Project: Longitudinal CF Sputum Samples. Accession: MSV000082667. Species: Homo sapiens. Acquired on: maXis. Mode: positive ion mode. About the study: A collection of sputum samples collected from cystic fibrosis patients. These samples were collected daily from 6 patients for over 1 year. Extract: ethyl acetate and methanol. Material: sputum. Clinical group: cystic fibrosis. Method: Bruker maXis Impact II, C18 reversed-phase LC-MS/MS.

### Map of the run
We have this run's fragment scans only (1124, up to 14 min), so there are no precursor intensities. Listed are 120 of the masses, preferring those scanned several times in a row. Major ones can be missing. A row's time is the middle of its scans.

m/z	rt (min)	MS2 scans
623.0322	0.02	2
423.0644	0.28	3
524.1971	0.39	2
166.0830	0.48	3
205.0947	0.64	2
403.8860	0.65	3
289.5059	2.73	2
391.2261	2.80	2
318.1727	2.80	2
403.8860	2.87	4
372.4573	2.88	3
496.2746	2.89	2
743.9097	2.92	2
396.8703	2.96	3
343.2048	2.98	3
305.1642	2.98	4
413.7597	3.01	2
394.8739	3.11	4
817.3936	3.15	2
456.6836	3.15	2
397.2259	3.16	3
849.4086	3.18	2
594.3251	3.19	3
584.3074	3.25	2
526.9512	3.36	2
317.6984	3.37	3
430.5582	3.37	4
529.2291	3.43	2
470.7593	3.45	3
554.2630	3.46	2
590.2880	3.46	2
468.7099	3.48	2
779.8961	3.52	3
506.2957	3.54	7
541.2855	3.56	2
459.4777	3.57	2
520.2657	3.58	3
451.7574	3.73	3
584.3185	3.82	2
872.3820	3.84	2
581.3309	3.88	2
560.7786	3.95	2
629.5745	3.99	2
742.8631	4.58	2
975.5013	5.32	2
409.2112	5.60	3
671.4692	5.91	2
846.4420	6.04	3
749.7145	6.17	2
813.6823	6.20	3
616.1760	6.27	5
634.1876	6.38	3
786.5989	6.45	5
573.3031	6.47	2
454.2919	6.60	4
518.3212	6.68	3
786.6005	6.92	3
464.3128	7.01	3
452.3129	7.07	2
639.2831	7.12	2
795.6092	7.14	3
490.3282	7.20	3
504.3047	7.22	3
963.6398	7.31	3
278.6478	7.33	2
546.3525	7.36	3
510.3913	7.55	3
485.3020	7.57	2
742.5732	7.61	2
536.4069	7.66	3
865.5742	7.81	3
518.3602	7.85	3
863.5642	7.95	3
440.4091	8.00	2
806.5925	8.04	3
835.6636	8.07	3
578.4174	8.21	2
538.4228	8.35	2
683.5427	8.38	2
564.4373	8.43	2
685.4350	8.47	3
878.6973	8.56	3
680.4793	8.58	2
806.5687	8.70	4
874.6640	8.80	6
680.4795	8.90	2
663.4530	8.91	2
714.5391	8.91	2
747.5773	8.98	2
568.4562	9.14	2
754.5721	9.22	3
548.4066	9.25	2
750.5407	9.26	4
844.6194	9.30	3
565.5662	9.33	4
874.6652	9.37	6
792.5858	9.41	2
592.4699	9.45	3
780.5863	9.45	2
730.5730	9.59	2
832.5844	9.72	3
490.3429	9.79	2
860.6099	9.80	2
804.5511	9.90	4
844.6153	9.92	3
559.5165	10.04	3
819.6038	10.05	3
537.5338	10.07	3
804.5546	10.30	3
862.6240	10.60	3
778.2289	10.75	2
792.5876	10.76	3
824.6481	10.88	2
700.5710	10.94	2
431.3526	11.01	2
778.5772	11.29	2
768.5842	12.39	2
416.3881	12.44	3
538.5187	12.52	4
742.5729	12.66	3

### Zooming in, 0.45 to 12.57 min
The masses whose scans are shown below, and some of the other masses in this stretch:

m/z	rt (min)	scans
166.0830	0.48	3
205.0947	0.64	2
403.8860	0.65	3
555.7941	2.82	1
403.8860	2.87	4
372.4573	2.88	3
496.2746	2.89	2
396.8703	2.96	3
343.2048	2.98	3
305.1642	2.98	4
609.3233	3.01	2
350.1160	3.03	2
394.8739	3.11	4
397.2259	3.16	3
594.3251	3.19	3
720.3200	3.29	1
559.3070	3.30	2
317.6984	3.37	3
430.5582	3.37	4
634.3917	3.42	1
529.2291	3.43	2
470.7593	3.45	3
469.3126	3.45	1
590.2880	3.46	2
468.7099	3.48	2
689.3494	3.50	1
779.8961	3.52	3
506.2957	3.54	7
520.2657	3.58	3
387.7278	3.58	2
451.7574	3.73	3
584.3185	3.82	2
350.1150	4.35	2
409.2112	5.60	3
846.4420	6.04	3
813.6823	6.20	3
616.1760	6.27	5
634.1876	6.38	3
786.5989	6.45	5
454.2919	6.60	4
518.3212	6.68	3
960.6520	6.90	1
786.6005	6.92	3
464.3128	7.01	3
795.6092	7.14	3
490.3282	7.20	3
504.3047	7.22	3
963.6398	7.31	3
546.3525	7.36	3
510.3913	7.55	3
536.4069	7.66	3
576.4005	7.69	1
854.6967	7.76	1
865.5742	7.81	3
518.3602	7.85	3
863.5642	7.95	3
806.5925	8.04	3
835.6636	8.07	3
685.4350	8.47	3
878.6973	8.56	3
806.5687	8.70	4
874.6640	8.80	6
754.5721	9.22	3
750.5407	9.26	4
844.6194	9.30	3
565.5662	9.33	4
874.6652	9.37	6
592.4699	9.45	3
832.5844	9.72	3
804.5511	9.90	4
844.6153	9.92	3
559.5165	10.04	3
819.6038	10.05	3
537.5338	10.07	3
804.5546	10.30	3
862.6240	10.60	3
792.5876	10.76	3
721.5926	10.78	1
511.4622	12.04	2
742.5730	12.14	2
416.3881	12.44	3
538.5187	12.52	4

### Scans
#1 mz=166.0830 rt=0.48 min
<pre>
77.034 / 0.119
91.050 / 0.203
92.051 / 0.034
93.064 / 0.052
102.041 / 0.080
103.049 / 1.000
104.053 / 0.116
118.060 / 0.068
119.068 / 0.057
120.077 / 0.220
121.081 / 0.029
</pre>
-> Losses from the precursor: CH2O2 to 120.077, C2H5NO2 to 91.050. By mass alone: 103.049 C3H7N2O2+.

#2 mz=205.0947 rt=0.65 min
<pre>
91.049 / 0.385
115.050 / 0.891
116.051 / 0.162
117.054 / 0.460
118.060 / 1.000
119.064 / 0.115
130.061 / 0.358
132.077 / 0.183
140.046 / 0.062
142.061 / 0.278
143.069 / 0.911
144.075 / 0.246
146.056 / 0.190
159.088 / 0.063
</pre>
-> By mass alone: 115.050 C4H7N2O2+.

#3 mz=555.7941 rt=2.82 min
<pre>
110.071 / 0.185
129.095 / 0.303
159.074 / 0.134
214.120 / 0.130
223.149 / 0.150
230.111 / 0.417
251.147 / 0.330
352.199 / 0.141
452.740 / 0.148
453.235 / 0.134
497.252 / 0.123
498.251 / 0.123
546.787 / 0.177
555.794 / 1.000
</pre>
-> By mass alone: 110.071 C5H8N3+. Commonly read as 110.071 (histidine immonium), though other structures fit.

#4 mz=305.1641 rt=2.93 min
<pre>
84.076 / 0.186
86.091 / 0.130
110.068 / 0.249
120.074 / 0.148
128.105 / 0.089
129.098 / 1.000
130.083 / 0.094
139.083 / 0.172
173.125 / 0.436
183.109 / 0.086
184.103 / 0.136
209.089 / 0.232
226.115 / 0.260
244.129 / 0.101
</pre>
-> Tentative composition C20H21N2O+. This ion alone may not settle the call. Some main peaks are unassigned, so the spectrum may be mixed.

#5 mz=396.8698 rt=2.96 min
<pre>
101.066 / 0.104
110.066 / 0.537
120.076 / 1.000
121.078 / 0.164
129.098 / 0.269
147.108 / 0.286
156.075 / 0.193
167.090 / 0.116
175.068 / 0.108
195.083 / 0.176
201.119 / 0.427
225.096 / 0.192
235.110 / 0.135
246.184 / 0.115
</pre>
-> No annotation.

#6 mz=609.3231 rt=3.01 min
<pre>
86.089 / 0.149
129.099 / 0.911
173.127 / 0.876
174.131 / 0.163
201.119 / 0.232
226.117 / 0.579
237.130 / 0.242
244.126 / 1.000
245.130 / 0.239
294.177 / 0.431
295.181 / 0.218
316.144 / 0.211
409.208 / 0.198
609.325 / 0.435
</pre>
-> Likely formula C28H44N6O9 ([M+H]+, ion C28H45N6O9+).
Possible structures for C28H44N6O9 [M+H]+ (probability):
  CC(C)CC(NC(=O)C(N)CO)C(=O)NC(CC(=O)O)C(=O)NC(CCCCN)C(=O)NC(Cc1ccccc1)C(=O)O (in silico) 0.07
  CCC(C)C(NC(=O)C(N)CO)C(=O)NC(CC(=O)O)C(=O)NC(CCCCN)C(=O)NC(Cc1ccccc1)C(=O)O (in silico) 0.06
  something else 0.87
Peaks:
  609.325 = precursor
  316.144 = C20H18N3O+
  294.177 = C10H24N5O5+
  244.126 = C8H16N6O3+•
  237.130 = C6H17N6O4+
  226.117 = C8H14N6O2+•

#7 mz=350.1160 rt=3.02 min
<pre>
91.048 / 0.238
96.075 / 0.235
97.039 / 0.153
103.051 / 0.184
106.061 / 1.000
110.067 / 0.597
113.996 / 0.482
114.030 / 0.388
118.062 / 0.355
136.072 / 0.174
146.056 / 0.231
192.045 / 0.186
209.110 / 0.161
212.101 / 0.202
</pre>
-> Tentatively Ampicillin, CC1(C)SC2C(NC(=O)C(N)c3ccccc3)C(=O)N2C1C(=O)O or a related isomer (C16H19N3O4S, [M+H]+).
Peaks:
  209.110 = C11H17N2S+
  146.056 = C4H8N3O3+
  136.072 = C3H10N3O3+
  103.051 = C3H7N2O2+
  97.039 = C4H5N2O+

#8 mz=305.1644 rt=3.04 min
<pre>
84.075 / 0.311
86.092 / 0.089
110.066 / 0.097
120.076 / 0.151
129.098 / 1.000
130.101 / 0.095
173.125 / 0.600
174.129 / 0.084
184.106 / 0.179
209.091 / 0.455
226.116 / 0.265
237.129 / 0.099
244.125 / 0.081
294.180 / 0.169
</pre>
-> Tentative composition C20H21N2O+. This ion alone may not settle the call. Some main peaks are unassigned, so the spectrum may be mixed.

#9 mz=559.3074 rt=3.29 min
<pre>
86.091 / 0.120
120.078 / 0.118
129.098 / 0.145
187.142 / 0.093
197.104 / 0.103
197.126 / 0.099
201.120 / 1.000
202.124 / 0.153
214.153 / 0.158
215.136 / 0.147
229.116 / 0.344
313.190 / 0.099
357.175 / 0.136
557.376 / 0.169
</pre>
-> Tentative composition C24H43N6O9+. A better scan would help confirm this.

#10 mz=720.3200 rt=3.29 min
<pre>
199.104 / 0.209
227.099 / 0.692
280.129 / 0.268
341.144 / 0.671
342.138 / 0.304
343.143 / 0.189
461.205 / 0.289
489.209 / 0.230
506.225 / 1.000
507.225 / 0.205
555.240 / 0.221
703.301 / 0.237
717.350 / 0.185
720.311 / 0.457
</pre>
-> Formula only (level 4): C36H40F3N9O4, [M+H]+.

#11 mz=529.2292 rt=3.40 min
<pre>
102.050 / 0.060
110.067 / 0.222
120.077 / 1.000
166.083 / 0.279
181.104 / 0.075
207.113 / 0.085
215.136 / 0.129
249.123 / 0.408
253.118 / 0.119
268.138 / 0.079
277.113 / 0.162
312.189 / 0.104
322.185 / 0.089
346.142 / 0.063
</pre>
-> Likely formula C26H32N4O8 ([M+H]+, ion C26H33N4O8+).
Possible structures for C26H32N4O8 [M+H]+ (probability):
  NC(Cc1ccccc1)C(=O)NC(CCC(=O)O)C(=O)NC(CO)C(=O)NC(Cc1ccccc1)C(=O)O (in silico) 0.19
  something else 0.81
Peaks:
  346.142 = C22H20NO3+
  277.113 = C9H17N4O6+
  268.138 = C10H22NO7+
  253.118 = C12H17N2O4+
  249.123 = C13H17N2O3+
  207.113 = C11H15N2O2+
  120.077 = C3H10N3O2+

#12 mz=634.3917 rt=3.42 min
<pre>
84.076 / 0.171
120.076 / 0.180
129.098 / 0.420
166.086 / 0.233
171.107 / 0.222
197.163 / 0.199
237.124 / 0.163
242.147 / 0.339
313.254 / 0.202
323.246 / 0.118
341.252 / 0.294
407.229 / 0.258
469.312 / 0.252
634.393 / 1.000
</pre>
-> Tentative composition C31H52N7O7+.
Peaks:
  634.393 = precursor
  469.312 = C22H41N6O5+
  341.252 = C15H31N7O2+•
  323.246 = C19H33NO3+•
  242.147 = C9H18N6O2+•
  166.086 = C9H12NO2+
  120.076 = C3H10N3O2+

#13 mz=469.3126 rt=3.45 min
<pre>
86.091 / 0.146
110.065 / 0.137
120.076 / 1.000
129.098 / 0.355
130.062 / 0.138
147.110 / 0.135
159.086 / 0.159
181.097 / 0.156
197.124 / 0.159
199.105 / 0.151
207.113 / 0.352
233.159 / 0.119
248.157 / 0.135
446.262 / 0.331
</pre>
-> Unknown.

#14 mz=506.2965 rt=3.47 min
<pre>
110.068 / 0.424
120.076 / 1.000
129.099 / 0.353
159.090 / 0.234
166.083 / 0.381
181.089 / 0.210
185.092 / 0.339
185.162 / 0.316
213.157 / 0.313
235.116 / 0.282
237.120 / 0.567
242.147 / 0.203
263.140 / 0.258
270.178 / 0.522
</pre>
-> Tentative composition C25H40N5O6+.
Peaks:
  185.092 = C8H13N2O3+
  181.089 = C13H11N+•
  120.076 = C3H10N3O2+

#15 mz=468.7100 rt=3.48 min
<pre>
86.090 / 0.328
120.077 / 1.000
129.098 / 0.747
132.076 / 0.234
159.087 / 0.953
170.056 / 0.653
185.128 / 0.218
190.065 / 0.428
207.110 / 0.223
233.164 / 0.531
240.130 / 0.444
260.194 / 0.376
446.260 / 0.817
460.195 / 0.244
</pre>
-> By mass alone: 170.056 C6H8N3O3+.

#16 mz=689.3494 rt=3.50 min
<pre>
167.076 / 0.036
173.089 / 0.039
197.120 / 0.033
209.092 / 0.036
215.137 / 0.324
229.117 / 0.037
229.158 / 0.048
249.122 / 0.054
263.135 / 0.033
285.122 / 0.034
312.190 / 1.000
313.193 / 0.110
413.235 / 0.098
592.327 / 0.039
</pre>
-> Likely formula C33H48N6O10 ([M+H]+, ion C33H49N6O10+).
Possible structures for C33H48N6O10 [M+H]+ (probability):
  CC(C)C(NC(=O)C1CCCN1C(=O)C1CCCN1C(=O)C(NC(=O)C(Cc1ccccc1)NC(=O)C(N)CCC(=O)O)C(C)O)C(=O)O (in silico) 0.21
  something else 0.79
Peaks:
  413.235 = C14H33N6O8+
  249.122 = C13H17N2O3+
  229.158 = C16H21O+

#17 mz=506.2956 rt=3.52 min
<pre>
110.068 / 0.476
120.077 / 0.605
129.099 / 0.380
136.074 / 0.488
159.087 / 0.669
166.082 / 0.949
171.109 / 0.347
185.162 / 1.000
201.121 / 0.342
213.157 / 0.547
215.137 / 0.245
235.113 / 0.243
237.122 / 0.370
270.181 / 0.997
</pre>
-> Tentative composition C25H40N5O6+. A better scan would help confirm this.
Peaks:
  270.181 = C13H24N3O3+
  237.122 = C10H15N5O2+•
  166.082 = C4H12N3O4+
  159.087 = C5H11N4O2+
  136.074 = C6H8N4+•
  120.077 = C3H10N3O2+

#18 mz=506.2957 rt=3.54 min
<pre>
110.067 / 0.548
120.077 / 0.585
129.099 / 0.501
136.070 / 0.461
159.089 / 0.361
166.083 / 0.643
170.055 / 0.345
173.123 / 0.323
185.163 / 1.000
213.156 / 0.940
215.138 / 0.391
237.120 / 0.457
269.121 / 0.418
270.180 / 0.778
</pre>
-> Tentative composition C25H40N5O6+. A better scan would help confirm this.
Peaks:
  270.180 = C13H24N3O3+
  215.138 = C10H19N2O3+
  136.070 = C3H10N3O3+
  120.077 = C3H10N3O2+

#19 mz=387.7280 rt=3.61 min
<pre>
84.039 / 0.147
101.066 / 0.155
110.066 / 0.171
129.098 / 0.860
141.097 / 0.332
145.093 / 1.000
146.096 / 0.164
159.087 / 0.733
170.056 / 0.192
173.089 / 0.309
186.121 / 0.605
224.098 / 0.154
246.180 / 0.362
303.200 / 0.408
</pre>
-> By mass alone: 170.056 C6H8N3O3+.

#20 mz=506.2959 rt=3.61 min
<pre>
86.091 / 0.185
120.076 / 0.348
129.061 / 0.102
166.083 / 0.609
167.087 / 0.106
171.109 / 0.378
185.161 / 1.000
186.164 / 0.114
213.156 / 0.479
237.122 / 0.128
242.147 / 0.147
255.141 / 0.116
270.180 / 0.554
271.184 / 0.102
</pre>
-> Tentative composition C25H40N5O6+. A better scan would help confirm this.

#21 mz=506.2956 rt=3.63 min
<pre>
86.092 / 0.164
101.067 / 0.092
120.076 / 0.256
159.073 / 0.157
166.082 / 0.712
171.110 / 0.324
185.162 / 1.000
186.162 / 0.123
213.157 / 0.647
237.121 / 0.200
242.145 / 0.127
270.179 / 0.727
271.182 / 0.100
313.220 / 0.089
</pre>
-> Tentative composition C25H40N5O6+. A better scan would help confirm this.
Peaks:
  270.179 = C13H24N3O3+
  242.145 = C6H20N5O5+
  166.082 = C4H12N3O4+
  120.076 = C3H10N3O2+

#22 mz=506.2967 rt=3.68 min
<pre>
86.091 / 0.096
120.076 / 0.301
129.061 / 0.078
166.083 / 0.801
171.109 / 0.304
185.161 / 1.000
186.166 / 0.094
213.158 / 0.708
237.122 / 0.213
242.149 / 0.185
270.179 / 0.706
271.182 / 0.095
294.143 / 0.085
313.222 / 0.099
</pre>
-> Likely formula C25H39N5O6 ([M+H]+, ion C25H40N5O6+). Likely class: Polypeptides.
Peaks:
  313.222 = C15H29N4O3+
  294.143 = C14H20N3O4+
  242.149 = C11H20N3O3+
  237.122 = C12H17N2O3+
  166.083 = C4H12N3O4+
  120.076 = C3H10N3O2+

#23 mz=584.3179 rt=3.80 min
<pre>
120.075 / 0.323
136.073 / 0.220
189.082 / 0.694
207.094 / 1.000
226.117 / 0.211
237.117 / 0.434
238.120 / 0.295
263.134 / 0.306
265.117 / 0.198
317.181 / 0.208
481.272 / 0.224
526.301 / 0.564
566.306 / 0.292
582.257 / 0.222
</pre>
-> Losses from the precursor: H2O to 566.306.

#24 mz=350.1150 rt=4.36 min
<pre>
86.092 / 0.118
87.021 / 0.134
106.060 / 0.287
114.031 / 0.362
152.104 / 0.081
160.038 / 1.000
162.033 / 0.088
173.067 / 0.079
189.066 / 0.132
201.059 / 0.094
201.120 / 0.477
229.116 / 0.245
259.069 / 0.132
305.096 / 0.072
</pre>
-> [M+H]+ of C16H19N3O4S; probably Ampicillin, CC1(C)SC2C(NC(=O)C(N)c3ccccc3)C(=O)N2C1C(=O)O or a near isomer. A better scan would help confirm this.
Peaks:
  189.066 = C10H9N2O2+
  160.038 = C9H6NO2+

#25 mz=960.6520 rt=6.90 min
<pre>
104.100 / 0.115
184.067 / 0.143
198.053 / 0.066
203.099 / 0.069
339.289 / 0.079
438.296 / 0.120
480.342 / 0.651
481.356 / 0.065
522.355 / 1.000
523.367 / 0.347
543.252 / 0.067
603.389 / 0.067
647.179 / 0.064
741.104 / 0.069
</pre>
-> Tentative composition C51H95NO13P+. Some main peaks are unassigned, so the spectrum may be mixed.

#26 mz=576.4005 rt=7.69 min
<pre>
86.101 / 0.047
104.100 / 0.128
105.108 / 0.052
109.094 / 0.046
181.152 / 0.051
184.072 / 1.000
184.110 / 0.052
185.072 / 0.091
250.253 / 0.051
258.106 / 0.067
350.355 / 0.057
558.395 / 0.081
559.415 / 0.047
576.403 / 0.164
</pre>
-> Composition C30H59NO7P+; not identified further.
Peaks:
  576.403 = precursor
  184.110 = C6H19NO3P+

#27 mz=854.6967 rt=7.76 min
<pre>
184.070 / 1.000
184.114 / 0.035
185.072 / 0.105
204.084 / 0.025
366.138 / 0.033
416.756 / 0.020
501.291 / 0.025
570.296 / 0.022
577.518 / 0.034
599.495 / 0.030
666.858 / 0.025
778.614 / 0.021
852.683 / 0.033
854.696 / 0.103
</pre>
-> Tentative composition C50H97NO7P+. A better scan would help confirm this.

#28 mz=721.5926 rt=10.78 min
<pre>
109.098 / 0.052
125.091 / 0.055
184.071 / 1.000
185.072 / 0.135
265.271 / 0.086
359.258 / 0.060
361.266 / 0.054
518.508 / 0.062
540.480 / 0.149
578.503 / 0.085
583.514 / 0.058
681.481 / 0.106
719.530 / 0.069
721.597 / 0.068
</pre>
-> Tentative composition C40H83NO7P+. The selected precursor is its M+1 isotope peak.

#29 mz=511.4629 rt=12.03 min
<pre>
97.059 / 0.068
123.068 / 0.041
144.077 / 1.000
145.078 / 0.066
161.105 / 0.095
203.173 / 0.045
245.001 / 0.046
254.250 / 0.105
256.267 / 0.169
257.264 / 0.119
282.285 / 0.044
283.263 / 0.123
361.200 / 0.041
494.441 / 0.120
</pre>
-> Tentative composition C34H59N2O+. Some main peaks are unassigned, so the spectrum may be mixed.

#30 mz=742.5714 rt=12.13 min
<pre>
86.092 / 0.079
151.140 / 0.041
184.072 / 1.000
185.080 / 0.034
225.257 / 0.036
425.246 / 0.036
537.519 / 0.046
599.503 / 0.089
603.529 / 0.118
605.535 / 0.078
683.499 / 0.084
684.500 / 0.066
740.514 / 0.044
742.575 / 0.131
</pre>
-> Composition C42H81NO7P+; not identified further.
Peaks:
  742.575 = precursor
  683.499 = C39H72O7P+ (loss of C3H9N)
  599.503 = C39H67O4+

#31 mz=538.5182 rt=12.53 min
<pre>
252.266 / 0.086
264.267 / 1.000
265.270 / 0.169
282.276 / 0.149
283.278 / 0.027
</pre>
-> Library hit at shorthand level: Cer 18:1;O2/16:0 | C34H67NO3 | [M+H]+.
Peaks:
  264.267 = C18H34N+

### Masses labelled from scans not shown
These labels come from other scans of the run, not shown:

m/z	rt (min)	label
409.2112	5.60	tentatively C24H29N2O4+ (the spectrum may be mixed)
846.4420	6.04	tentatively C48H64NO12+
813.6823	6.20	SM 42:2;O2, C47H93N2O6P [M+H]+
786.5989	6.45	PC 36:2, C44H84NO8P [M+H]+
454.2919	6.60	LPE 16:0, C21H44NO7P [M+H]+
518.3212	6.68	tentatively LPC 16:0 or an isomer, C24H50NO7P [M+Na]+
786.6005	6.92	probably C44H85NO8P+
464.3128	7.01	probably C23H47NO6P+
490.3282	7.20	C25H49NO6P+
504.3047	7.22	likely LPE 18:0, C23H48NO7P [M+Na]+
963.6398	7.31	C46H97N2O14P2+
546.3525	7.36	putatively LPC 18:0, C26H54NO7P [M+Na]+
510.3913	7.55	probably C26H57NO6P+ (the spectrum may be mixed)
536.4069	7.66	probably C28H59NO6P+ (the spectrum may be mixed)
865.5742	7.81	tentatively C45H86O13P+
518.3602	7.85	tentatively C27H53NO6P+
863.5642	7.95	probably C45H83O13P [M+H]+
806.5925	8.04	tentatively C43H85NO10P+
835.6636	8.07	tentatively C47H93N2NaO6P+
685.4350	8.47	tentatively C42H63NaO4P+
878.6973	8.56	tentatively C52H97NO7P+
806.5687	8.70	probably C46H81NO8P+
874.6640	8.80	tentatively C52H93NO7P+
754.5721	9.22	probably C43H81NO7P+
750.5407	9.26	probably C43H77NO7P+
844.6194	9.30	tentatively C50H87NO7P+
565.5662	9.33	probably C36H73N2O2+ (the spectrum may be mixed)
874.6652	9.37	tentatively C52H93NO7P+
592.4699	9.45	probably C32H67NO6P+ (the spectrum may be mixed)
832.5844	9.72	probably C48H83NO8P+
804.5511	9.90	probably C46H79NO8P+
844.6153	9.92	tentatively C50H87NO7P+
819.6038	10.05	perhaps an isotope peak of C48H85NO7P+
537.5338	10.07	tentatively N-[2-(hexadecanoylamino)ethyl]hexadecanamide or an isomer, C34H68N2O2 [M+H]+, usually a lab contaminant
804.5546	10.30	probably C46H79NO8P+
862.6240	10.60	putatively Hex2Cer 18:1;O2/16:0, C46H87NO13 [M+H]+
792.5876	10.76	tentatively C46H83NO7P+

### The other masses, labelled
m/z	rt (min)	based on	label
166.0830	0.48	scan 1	not assigned
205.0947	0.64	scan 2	not assigned
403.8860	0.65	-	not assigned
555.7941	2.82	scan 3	not assigned
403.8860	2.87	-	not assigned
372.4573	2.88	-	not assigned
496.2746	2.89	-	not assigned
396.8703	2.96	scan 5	not assigned
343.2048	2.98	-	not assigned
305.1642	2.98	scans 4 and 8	tentatively C20H21N2O+ (the spectrum may be mixed)
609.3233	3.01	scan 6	probably C28H44N6O9 [M+H]+
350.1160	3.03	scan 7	tentatively Ampicillin or an isomer, C16H19N3O4S [M+H]+
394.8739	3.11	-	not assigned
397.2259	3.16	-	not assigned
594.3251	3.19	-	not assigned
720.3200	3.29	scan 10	probably C36H40F3N9O4 [M+H]+
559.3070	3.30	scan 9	tentatively C24H43N6O9+
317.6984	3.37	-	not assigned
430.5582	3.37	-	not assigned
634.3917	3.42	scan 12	tentatively C31H52N7O7+
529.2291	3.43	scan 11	probably C26H32N4O8 [M+H]+
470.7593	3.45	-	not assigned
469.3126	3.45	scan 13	not assigned
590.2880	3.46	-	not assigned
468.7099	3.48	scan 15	not assigned
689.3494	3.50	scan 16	probably C33H48N6O10 [M+H]+
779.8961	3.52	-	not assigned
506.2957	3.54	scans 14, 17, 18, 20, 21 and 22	probably C25H39N5O6 [M+H]+
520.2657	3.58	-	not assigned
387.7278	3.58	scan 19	not assigned
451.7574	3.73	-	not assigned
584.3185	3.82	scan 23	not assigned
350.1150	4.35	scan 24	likely Ampicillin or an isomer, C16H19N3O4S [M+H]+
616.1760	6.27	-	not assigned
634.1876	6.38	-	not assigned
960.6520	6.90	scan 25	tentatively C51H95NO13P+ (the spectrum may be mixed)
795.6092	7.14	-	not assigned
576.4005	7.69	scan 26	C30H59NO7P+
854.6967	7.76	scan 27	tentatively C50H97NO7P+
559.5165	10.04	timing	probably [M+Na]+ of the molecule that gives 537.5338 (tentatively N-[2-(hexadecanoylamino)ethyl]hexadecanamide or an isomer), usually a lab contaminant
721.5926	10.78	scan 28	perhaps an isotope peak of C40H83NO7P+
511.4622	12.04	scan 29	tentatively C34H59N2O+ (the spectrum may be mixed)
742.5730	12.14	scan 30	C42H81NO7P+
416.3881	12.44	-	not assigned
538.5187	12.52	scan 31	putatively Cer 18:1;O2/16:0, C34H67NO3 [M+H]+

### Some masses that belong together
- At 10.07 min, 2 masses probably come from one molecule, tentatively N-[2-(hexadecanoylamino)ethyl]hexadecanamide or an isomer (C34H68N2O2), usually a lab contaminant: 537.5338 [M+H]+ and 559.5165 [M+Na]+.